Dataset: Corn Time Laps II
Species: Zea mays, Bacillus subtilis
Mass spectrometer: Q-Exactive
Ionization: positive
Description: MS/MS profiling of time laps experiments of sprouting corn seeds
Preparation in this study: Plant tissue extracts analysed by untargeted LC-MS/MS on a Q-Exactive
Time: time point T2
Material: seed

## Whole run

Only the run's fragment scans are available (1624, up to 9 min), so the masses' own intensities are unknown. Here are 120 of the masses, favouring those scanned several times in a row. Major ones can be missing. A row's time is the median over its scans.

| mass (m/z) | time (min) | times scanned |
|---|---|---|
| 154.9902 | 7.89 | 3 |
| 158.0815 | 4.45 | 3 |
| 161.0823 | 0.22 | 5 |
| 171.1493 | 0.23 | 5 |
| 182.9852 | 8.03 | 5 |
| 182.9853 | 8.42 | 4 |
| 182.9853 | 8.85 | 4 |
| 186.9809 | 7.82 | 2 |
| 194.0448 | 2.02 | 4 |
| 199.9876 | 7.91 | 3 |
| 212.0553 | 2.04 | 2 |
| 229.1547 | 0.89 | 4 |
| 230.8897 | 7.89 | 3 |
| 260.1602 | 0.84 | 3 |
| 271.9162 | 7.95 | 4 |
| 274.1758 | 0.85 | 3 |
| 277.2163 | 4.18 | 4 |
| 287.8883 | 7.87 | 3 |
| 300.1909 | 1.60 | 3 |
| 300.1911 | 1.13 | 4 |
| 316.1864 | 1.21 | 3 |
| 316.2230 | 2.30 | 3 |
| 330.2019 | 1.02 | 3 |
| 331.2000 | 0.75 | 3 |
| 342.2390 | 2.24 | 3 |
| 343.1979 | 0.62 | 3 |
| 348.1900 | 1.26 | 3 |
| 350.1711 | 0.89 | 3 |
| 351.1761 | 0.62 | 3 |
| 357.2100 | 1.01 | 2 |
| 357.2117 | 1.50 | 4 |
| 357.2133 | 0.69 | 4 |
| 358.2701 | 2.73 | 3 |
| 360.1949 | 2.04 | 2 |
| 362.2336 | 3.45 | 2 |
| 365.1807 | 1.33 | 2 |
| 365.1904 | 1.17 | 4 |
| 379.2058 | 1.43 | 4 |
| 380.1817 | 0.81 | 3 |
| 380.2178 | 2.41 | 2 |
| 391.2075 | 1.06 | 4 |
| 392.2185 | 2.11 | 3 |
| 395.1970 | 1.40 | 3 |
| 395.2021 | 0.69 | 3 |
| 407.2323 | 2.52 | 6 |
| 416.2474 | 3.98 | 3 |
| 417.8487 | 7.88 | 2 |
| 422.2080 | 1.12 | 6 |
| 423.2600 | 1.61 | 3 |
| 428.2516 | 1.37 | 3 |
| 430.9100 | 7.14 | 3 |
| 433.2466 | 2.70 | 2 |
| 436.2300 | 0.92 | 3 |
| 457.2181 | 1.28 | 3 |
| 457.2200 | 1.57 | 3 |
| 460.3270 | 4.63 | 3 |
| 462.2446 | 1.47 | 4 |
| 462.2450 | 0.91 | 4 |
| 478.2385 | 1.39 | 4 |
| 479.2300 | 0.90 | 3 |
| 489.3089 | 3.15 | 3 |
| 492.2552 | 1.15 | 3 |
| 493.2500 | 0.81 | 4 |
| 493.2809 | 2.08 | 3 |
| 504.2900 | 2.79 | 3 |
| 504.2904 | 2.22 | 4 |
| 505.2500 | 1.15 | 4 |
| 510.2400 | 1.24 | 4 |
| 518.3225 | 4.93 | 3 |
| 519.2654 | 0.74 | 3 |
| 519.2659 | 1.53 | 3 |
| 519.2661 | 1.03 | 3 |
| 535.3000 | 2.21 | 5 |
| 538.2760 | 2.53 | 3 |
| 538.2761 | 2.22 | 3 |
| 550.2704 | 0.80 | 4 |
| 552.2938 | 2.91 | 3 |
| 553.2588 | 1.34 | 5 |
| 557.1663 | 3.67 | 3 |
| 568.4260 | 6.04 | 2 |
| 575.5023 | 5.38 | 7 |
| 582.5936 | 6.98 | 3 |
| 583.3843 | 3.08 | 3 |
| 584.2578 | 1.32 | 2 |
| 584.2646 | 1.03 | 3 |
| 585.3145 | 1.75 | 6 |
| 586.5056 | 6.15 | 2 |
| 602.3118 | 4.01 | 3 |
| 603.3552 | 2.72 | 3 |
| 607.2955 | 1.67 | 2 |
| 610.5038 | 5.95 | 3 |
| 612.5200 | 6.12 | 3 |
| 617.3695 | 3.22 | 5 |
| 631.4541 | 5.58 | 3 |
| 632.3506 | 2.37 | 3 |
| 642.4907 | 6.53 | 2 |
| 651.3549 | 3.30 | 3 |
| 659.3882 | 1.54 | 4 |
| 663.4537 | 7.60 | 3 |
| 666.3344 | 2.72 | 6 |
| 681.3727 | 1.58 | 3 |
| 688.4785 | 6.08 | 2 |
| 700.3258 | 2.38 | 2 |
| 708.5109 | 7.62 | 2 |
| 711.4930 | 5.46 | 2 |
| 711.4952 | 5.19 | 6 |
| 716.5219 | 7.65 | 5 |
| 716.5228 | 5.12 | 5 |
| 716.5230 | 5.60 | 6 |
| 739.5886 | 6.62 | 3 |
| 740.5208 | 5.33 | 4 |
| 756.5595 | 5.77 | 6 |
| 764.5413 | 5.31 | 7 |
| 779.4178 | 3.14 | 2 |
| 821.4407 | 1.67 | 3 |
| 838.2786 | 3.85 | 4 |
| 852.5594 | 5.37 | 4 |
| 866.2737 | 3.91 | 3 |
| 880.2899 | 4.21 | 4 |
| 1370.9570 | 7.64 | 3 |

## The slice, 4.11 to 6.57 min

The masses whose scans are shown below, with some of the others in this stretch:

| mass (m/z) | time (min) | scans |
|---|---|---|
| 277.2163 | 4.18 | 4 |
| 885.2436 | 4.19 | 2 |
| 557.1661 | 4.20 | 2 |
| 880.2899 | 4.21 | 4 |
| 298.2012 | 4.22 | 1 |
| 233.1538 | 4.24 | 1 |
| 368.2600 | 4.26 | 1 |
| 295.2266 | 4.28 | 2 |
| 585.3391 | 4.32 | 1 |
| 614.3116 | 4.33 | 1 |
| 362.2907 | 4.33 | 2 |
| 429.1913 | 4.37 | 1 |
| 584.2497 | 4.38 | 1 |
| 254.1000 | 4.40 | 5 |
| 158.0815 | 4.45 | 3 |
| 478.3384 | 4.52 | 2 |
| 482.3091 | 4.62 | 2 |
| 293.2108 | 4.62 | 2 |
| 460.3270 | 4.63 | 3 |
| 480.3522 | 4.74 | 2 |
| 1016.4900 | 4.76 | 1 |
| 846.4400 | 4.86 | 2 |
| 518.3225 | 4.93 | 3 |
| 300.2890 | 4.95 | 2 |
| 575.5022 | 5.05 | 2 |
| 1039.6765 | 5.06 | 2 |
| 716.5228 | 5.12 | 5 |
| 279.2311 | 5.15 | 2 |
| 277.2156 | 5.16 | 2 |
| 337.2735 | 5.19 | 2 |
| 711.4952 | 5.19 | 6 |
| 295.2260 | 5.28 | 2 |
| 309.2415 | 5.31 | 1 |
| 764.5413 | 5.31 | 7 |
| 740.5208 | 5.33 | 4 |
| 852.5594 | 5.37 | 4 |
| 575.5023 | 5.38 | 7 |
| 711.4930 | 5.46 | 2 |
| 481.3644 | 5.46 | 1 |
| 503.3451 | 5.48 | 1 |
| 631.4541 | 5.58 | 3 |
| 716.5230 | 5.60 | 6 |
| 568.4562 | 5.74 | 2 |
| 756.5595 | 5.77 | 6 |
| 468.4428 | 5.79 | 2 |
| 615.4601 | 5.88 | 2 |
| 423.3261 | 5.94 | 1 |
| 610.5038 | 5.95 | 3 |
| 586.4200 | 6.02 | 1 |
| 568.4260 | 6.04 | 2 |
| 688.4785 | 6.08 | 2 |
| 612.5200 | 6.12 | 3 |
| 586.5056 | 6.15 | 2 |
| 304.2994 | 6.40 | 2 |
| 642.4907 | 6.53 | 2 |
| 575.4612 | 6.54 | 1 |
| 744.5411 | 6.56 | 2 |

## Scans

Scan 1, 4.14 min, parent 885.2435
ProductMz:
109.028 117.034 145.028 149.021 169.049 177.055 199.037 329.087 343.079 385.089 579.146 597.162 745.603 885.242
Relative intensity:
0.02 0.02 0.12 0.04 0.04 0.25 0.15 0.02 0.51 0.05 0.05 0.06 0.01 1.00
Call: Tentatively COc1cc(C=CC(=O)OCC2OC(COC(C)=O)(OC3OC(COC(C)=O)C(O)C(OC(C)=O)C3OC(C)=O)C(OC(=O)C=Cc3ccc(O)c(OC)c3)C2O)ccc1O or a related isomer (C40H46O21, [M+Na]+). Likely class: Carboxylic acids and derivatives.
Fragment ions: 109.028 C6H5O2+; 145.028 C9H5O2+; 149.021 C6H6NaO3+; 169.049 C8H9O4+; 177.055 C10H9O3+; 199.037 C10H8NaO3+; 885.242 C40H46NaO21+ precursor

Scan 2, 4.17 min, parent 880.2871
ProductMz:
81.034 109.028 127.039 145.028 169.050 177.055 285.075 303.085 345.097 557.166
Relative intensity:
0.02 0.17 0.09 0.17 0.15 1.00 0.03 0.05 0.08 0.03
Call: Comes out with scan 1, and together they fit one molecule, C40H46O21, as [M+Na]+ there and [M+NH4]+ here. Tentatively COc1cc(C=CC(=O)OCC2OC(COC(C)=O)(OC3OC(COC(C)=O)C(O)C(OC(C)=O)C3OC(C)=O)C(OC(=O)C=Cc3ccc(O)c(OC)c3)C2O)ccc1O or a related isomer (C40H46O21, [M+NH4]+). Likely class: Carboxylic acids and derivatives.
Fragment ions: 109.028 C6H5O2+; 127.039 C6H7O3+; 145.028 C9H5O2+; 169.050 C8H9O4+; 177.055 C10H9O3+; 303.085 C16H15O6+; 345.097 C18H17O7+

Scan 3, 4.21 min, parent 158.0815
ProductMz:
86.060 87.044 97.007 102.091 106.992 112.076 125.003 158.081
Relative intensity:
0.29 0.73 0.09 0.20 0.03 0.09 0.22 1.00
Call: Best ion formula, uncertain: C7H12NO3+.
Fragment ions: 86.060 C4H8NO+; 87.044 C4H7O2+; 102.091 C5H12NO+; 112.076 C6H10NO+; 158.081 C7H12NO3+ precursor

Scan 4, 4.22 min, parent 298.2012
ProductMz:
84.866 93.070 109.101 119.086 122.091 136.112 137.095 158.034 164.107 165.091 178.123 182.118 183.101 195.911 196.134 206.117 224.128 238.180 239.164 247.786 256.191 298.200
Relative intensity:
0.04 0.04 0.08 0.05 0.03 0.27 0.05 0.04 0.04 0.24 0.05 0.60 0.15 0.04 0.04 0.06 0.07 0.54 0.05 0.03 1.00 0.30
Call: Best ion formula, uncertain: C16H28NO4+.
Fragment ions: 109.101 C8H13+; 119.086 C9H11+; 136.112 C9H14N+; 137.095 C9H13O+; 165.091 C10H13O2+; 178.123 C11H16NO+; 182.118 C10H16NO2+; 183.101 C10H15O3+; 196.134 C11H18NO2+; 224.128 C12H18NO3+; 238.180 C14H24NO2+; 239.164 C14H23O3+; 256.191 C14H26NO3+; 298.200 C16H28NO4+ precursor

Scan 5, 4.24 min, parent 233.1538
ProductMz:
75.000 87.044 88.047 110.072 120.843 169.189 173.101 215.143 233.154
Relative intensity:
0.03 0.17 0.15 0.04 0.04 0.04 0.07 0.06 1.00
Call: Best ion formula, uncertain: C15H21O2+.

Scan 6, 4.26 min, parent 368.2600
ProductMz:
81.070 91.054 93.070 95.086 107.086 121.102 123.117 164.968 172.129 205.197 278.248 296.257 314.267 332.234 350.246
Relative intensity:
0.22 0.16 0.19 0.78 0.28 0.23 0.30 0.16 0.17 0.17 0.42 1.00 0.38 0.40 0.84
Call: Ranked ion formulas (unconfirmed): C24H34NO2+ 0.73. Top candidate: [M+H]+ of C24H33NO2. Under C24H34NO2+: assigned ions: 350.246 C24H32NO+, 123.117 C9H15+, 121.102 C9H13+, 107.086 C8H11+, 95.086 C7H11+, 93.070 C7H9+, 91.054 C7H7+, 81.070 C6H9+.

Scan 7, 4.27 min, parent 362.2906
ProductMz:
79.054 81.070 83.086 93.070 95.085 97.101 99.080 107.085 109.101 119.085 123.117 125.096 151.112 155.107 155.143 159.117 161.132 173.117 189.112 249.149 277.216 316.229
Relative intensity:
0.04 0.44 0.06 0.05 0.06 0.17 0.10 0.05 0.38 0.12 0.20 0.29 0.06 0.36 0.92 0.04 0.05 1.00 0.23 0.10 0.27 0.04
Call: A weak lead: FA 19:1;O3, C19H36O5, [M+NH4]+.
Fragment ions: 79.054 C6H7+; 81.070 C6H9+; 83.086 C6H11+; 93.070 C7H9+; 95.085 C7H11+; 97.101 C7H13+; 99.080 C6H11O+; 107.085 C8H11+; 109.101 C8H13+; 119.085 C9H11+; 123.117 C9H15+; 125.096 C8H13O+; 151.112 C10H15O+; 155.107 C9H15O2+; 155.143 C10H19O+; 159.117 C12H15+; 161.132 C12H17+; 173.117 C9H17O3+; 189.112 C9H17O4+; 277.216 C18H29O2+

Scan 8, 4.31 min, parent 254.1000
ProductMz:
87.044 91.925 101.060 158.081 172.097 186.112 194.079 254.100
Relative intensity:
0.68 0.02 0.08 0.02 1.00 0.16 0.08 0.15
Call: Tentatively 2-[acetyl(2-acetyloxyethyl)amino]ethyl acetate, CC(=O)OCCN(CCOC(C)=O)C(C)=O (C10H17NO5, [M+Na]+). Likely class: Carboxylic acids and derivatives.
Structure candidates for C10H17NO5 [M+Na]+, most likely first: 2-[acetyl(2-acetyloxyethyl)amino]ethyl acetate, CC(=O)OCCN(CCOC(C)=O)C(C)=O, p=65%; something else, p=35%
Fragment ions: 87.044 C4H7O2+; 101.060 C5H9O2+; 172.097 C8H14NO3+; 186.112 C9H16NO3+; 194.079 C8H13NNaO3+; 254.100 C10H17NNaO5+ precursor

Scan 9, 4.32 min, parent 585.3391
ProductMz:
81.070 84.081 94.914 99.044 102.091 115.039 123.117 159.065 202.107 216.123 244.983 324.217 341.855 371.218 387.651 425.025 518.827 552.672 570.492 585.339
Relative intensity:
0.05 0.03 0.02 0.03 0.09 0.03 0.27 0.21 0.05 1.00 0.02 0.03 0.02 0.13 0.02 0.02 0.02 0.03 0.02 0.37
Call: Best ion formula, uncertain: C29H49N2O10+.
Fragment ions: 81.070 C6H9+; 102.091 C5H12NO+; 123.117 C9H15+; 159.065 C7H11O4+; 202.107 C9H16NO4+; 216.123 C10H18NO4+; 371.218 C18H31N2O6+; 585.339 C29H49N2O10+ precursor

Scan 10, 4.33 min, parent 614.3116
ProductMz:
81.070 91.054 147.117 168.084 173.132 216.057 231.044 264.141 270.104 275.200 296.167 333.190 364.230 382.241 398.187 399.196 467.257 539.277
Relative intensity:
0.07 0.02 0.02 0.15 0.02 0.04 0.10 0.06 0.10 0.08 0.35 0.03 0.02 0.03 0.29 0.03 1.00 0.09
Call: Best ion formula, uncertain: C29H48N3O9S+. Another ion of the same compound would help confirm this.
Fragment ions: 81.070 C6H9+; 168.084 C9H14NS+; 264.141 C15H22NOS+; 275.200 C18H27O2+; 296.167 C16H26NO2S+; 539.277 C27H43N2O7S+

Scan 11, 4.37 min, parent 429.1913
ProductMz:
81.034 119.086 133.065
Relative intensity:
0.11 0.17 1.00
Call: Best ion formula, uncertain: C24H29O7+.
Fragment ions: 81.034 C5H5O+; 119.086 C9H11+; 133.065 C9H9O+

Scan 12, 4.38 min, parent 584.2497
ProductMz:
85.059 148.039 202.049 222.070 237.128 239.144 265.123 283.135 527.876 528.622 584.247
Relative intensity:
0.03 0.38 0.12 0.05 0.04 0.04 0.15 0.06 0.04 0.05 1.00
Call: Tentatively Pyripyropene A, CC(=O)OCC1(C)C(OC(C)=O)CCC2(C)C1CC(OC(C)=O)C1(C)Oc3cc(-c4cccnc4)oc(=O)c3C(O)C21 (C31H37NO10, [M+H]+). Likely class: Steroids and steroid derivatives.
Structure candidates for C31H37NO10 [M+H]+, most likely first: Pyripyropene A, CC(=O)OCC1(C)C(OC(C)=O)CCC2(C)C1CC(OC(C)=O)C1(C)Oc3cc(-c4cccnc4)oc(=O)c3C(O)C21, p=53%; CC(=O)OCC1(C)C(OC(C)=O)CCC2(C)C1CC(OC(C)=O)C1(C)Oc3cc(-c4ccncc4)oc(=O)c3C(O)C21, p=13%; CC(=O)OCC1(C)C(OC(C)=O)CCC2(C)C1CC(OC(C)=O)C1(C)Oc3cc(-c4ccccn4)oc(=O)c3C(O)C21, p=4%; CCC(=O)OCC1(C)C(OC(C)=O)CCC2(C)C3C(O)c4c(cc(-c5cccnc5)oc4=O)OC3C(OC(C)=O)CC12 (in silico), p=3%; something else, p=27%
Fragment ions: 148.039 C8H6NO2+; 202.049 C11H8NO3+; 237.128 C17H17O+; 239.144 C17H19O+; 265.123 C18H17O2+; 283.135 C18H19O3+; 584.247 C31H38NO10+ precursor

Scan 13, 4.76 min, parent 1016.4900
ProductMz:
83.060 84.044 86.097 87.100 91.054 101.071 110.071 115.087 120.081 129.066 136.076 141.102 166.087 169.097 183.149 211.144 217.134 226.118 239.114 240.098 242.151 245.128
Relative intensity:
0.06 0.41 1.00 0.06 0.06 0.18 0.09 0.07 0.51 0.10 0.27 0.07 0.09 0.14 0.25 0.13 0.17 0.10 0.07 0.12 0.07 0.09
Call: By mass alone: 120.081 C8H10N+, 115.087 C5H11N2O+, 101.071 C4H9N2O+, 91.054 C7H7+, 86.097 C5H12N+, 84.044 C4H6NO+, 83.060 C4H7N2+.

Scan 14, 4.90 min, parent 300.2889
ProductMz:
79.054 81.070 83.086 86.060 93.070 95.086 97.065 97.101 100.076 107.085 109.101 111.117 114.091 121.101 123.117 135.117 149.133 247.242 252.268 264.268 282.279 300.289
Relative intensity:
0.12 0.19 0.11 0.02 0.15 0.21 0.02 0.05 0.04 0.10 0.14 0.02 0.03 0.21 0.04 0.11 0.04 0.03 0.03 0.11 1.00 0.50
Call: The ion is C18H38NO2+.
Fragment ions: 79.054 C6H7+; 81.070 C6H9+; 83.086 C6H11+; 93.070 C7H9+; 95.086 C7H11+; 97.101 C7H13+; 107.085 C8H11+; 109.101 C8H13+; 121.101 C9H13+; 135.117 C10H15+; 264.268 C18H34N+; 282.279 C18H36NO+; 300.289 C18H38NO2+ precursor

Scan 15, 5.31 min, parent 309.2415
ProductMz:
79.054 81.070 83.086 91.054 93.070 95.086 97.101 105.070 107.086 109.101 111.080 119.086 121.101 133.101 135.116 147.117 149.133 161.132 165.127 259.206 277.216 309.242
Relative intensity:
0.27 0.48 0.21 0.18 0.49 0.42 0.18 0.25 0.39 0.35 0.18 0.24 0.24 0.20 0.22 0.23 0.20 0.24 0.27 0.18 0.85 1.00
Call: Level 3: related to FA 18:3;O, with +CH2 (+14.0157 Da). (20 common, 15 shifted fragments) Likely C19H32O3, observed as [M+H]+. The link is tentative.
Fragment ions: 79.054 C6H7+; 81.070 C6H9+; 83.086 C6H11+; 91.054 C7H7+; 93.070 C7H9+; 95.086 C7H11+; 97.101 C7H13+; 105.070 C8H9+; 107.086 C8H11+; 109.101 C8H13+; 111.080 C7H11O+; 119.086 C9H11+; 121.101 C9H13+; 133.101 C10H13+; 135.116 C10H15+; 147.117 C11H15+; 149.133 C11H17+; 161.132 C12H17+; 165.127 C11H17O+; 259.206 C18H27O+; 277.216 C18H29O2+; 309.242 C19H33O3+ precursor

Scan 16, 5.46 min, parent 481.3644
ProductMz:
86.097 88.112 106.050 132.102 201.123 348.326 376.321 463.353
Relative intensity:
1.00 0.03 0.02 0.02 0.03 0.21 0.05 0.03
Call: The ion is C27H49N2O5+. Another ion of the same compound would help confirm this.
Fragment ions: 86.097 C5H12N+; 348.326 C23H42NO+; 376.321 C24H42NO2+

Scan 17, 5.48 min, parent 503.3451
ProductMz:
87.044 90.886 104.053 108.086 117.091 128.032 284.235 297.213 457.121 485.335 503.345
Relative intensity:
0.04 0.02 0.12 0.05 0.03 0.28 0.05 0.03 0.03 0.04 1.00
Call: Best ion formula, uncertain: C27H48N2NaO5+.
Fragment ions: 87.044 C4H7O2+; 117.091 C6H13O2+; 128.032 C3H7NNaO3+; 284.235 C18H31NNa+; 485.335 C27H46N2NaO4+; 503.345 C27H48N2NaO5+ precursor

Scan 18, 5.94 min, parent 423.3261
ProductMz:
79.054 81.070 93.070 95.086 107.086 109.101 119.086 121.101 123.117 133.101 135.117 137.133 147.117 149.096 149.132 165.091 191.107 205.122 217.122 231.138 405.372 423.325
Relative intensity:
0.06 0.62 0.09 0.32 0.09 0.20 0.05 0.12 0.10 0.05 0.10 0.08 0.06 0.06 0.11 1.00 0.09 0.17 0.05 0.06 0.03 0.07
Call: The ion is C29H43O2+.
Fragment ions: 79.054 C6H7+; 81.070 C6H9+; 93.070 C7H9+; 95.086 C7H11+; 107.086 C8H11+; 109.101 C8H13+; 119.086 C9H11+; 121.101 C9H13+; 123.117 C9H15+; 133.101 C10H13+; 135.117 C10H15+; 137.133 C10H17+; 147.117 C11H15+; 149.096 C10H13O+; 149.132 C11H17+; 165.091 C10H13O2+; 191.107 C12H15O2+; 205.122 C13H17O2+; 217.122 C14H17O2+; 231.138 C15H19O2+; 423.325 C29H43O2+ precursor

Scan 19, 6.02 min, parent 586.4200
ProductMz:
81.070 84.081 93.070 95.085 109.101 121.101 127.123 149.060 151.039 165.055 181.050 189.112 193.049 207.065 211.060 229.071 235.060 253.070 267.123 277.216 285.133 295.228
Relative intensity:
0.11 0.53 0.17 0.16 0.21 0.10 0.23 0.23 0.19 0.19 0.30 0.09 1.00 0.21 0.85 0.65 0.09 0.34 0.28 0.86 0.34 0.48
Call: Ranked ion formulas (unconfirmed): C34H56N3O5+ 0.08. By mass alone: 127.123 C7H15N2+, 121.101 C9H13+, 109.101 C8H13+, 95.085 C7H11+, 93.070 C7H9+, 84.081 C5H10N+, 81.070 C6H9+.

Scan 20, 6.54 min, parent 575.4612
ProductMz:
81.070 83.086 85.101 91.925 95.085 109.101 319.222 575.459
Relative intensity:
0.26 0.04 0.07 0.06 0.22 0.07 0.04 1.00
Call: Ranked ion formulas (unconfirmed): C31H63N2O7+ 0.24. By mass alone: 109.101 C8H13+, 95.085 C7H11+, 85.101 C6H13+, 83.086 C6H11+, 81.070 C6H9+.

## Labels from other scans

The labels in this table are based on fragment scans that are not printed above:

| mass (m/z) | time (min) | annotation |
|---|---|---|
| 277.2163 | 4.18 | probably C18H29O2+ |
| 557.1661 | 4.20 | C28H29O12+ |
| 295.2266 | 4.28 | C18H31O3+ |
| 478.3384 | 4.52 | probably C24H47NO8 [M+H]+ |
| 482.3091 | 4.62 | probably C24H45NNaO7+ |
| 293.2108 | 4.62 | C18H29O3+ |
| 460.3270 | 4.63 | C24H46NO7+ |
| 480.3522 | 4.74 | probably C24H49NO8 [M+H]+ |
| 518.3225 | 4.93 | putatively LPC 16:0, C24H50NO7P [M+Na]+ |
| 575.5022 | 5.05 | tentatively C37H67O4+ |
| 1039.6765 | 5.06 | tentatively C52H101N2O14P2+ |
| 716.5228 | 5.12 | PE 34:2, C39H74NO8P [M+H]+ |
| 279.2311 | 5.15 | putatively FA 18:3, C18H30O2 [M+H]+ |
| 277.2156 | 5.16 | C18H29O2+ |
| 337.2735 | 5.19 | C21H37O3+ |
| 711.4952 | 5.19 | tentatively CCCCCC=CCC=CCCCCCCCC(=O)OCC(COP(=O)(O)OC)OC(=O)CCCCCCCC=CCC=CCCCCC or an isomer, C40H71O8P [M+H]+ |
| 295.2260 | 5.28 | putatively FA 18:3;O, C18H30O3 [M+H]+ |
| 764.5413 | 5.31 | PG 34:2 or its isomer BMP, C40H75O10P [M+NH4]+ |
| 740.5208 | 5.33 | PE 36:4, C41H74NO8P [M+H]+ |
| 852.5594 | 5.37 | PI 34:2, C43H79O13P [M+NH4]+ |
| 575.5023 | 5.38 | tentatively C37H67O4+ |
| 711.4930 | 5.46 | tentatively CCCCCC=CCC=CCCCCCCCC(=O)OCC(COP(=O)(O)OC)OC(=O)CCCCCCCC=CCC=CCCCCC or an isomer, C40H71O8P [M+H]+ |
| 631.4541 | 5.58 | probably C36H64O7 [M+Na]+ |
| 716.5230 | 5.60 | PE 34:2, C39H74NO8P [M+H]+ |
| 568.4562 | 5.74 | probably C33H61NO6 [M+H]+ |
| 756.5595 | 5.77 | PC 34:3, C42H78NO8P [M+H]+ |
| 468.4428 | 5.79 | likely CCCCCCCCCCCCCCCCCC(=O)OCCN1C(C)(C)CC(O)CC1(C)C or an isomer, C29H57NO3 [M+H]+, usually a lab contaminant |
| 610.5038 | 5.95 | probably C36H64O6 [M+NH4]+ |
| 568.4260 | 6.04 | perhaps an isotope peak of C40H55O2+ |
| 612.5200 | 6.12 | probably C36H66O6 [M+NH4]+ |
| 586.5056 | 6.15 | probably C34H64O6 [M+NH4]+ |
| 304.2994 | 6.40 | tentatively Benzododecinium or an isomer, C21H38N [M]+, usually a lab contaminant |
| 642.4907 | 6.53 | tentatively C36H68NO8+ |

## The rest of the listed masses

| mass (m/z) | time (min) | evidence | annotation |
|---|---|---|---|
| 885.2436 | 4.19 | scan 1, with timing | probably [M+Na]+ of the molecule that gives 880.2899 (C40H46O21) |
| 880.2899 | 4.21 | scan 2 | tentatively COc1cc(C=CC(=O)OCC2OC(COC(C)=O)(OC3OC(COC(C)=O)C(O)C(OC(C)=O)C3OC(C)=O)C(OC(=O)C=Cc3ccc(O)c(OC)c3)C2O)ccc1O or an isomer, C40H46O21 [M+NH4]+ |
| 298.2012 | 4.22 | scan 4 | tentatively C16H28NO4+ |
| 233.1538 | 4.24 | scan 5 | tentatively C15H21O2+ |
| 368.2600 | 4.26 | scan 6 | unknown |
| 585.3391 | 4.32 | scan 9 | tentatively C29H49N2O10+ |
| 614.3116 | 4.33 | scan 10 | tentatively C29H48N3O9S+ |
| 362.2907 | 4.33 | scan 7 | tentatively FA 19:1;O3, C19H36O5 [M+NH4]+ |
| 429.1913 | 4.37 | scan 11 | tentatively C24H29O7+ |
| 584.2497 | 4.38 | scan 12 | tentatively Pyripyropene A, C31H37NO10 [M+H]+ |
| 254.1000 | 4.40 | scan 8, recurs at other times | tentatively 2-[acetyl(2-acetyloxyethyl)amino]ethyl acetate, C10H17NO5 [M+Na]+, usually a lab contaminant (perhaps background, or a peak's tail) |
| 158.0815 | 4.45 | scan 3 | tentatively C7H12NO3+ |
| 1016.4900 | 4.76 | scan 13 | unknown |
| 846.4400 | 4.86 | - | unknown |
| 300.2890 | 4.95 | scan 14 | C18H38NO2+ |
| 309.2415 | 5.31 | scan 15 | probably C19H32O3 [M+H]+ |
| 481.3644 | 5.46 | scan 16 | probably C27H49N2O5+ |
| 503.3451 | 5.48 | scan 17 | tentatively C27H48N2NaO5+ |
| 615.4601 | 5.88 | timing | probably [M+Na]+ of the molecule that gives 610.5038 (C36H64O6) |
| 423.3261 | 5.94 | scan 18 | C29H43O2+ |
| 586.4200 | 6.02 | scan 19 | unknown |
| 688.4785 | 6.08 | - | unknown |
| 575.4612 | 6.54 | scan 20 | unknown |
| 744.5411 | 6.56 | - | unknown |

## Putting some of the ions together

- At 4.21 min, 2 masses probably come from one molecule, tentatively COc1cc(C=CC(=O)OCC2OC(COC(C)=O)(OC3OC(COC(C)=O)C(O)C(OC(C)=O)C3OC(C)=O)C(OC(=O)C=Cc3ccc(O)c(OC)c3)C2O)ccc1O or an isomer (C40H46O21): 880.2899 [M+NH4]+ and 885.2436 [M+Na]+.
- At 5.95 min, 2 masses probably come from one molecule, C36H64O6: 610.5038 [M+NH4]+ and 615.4601 [M+Na]+.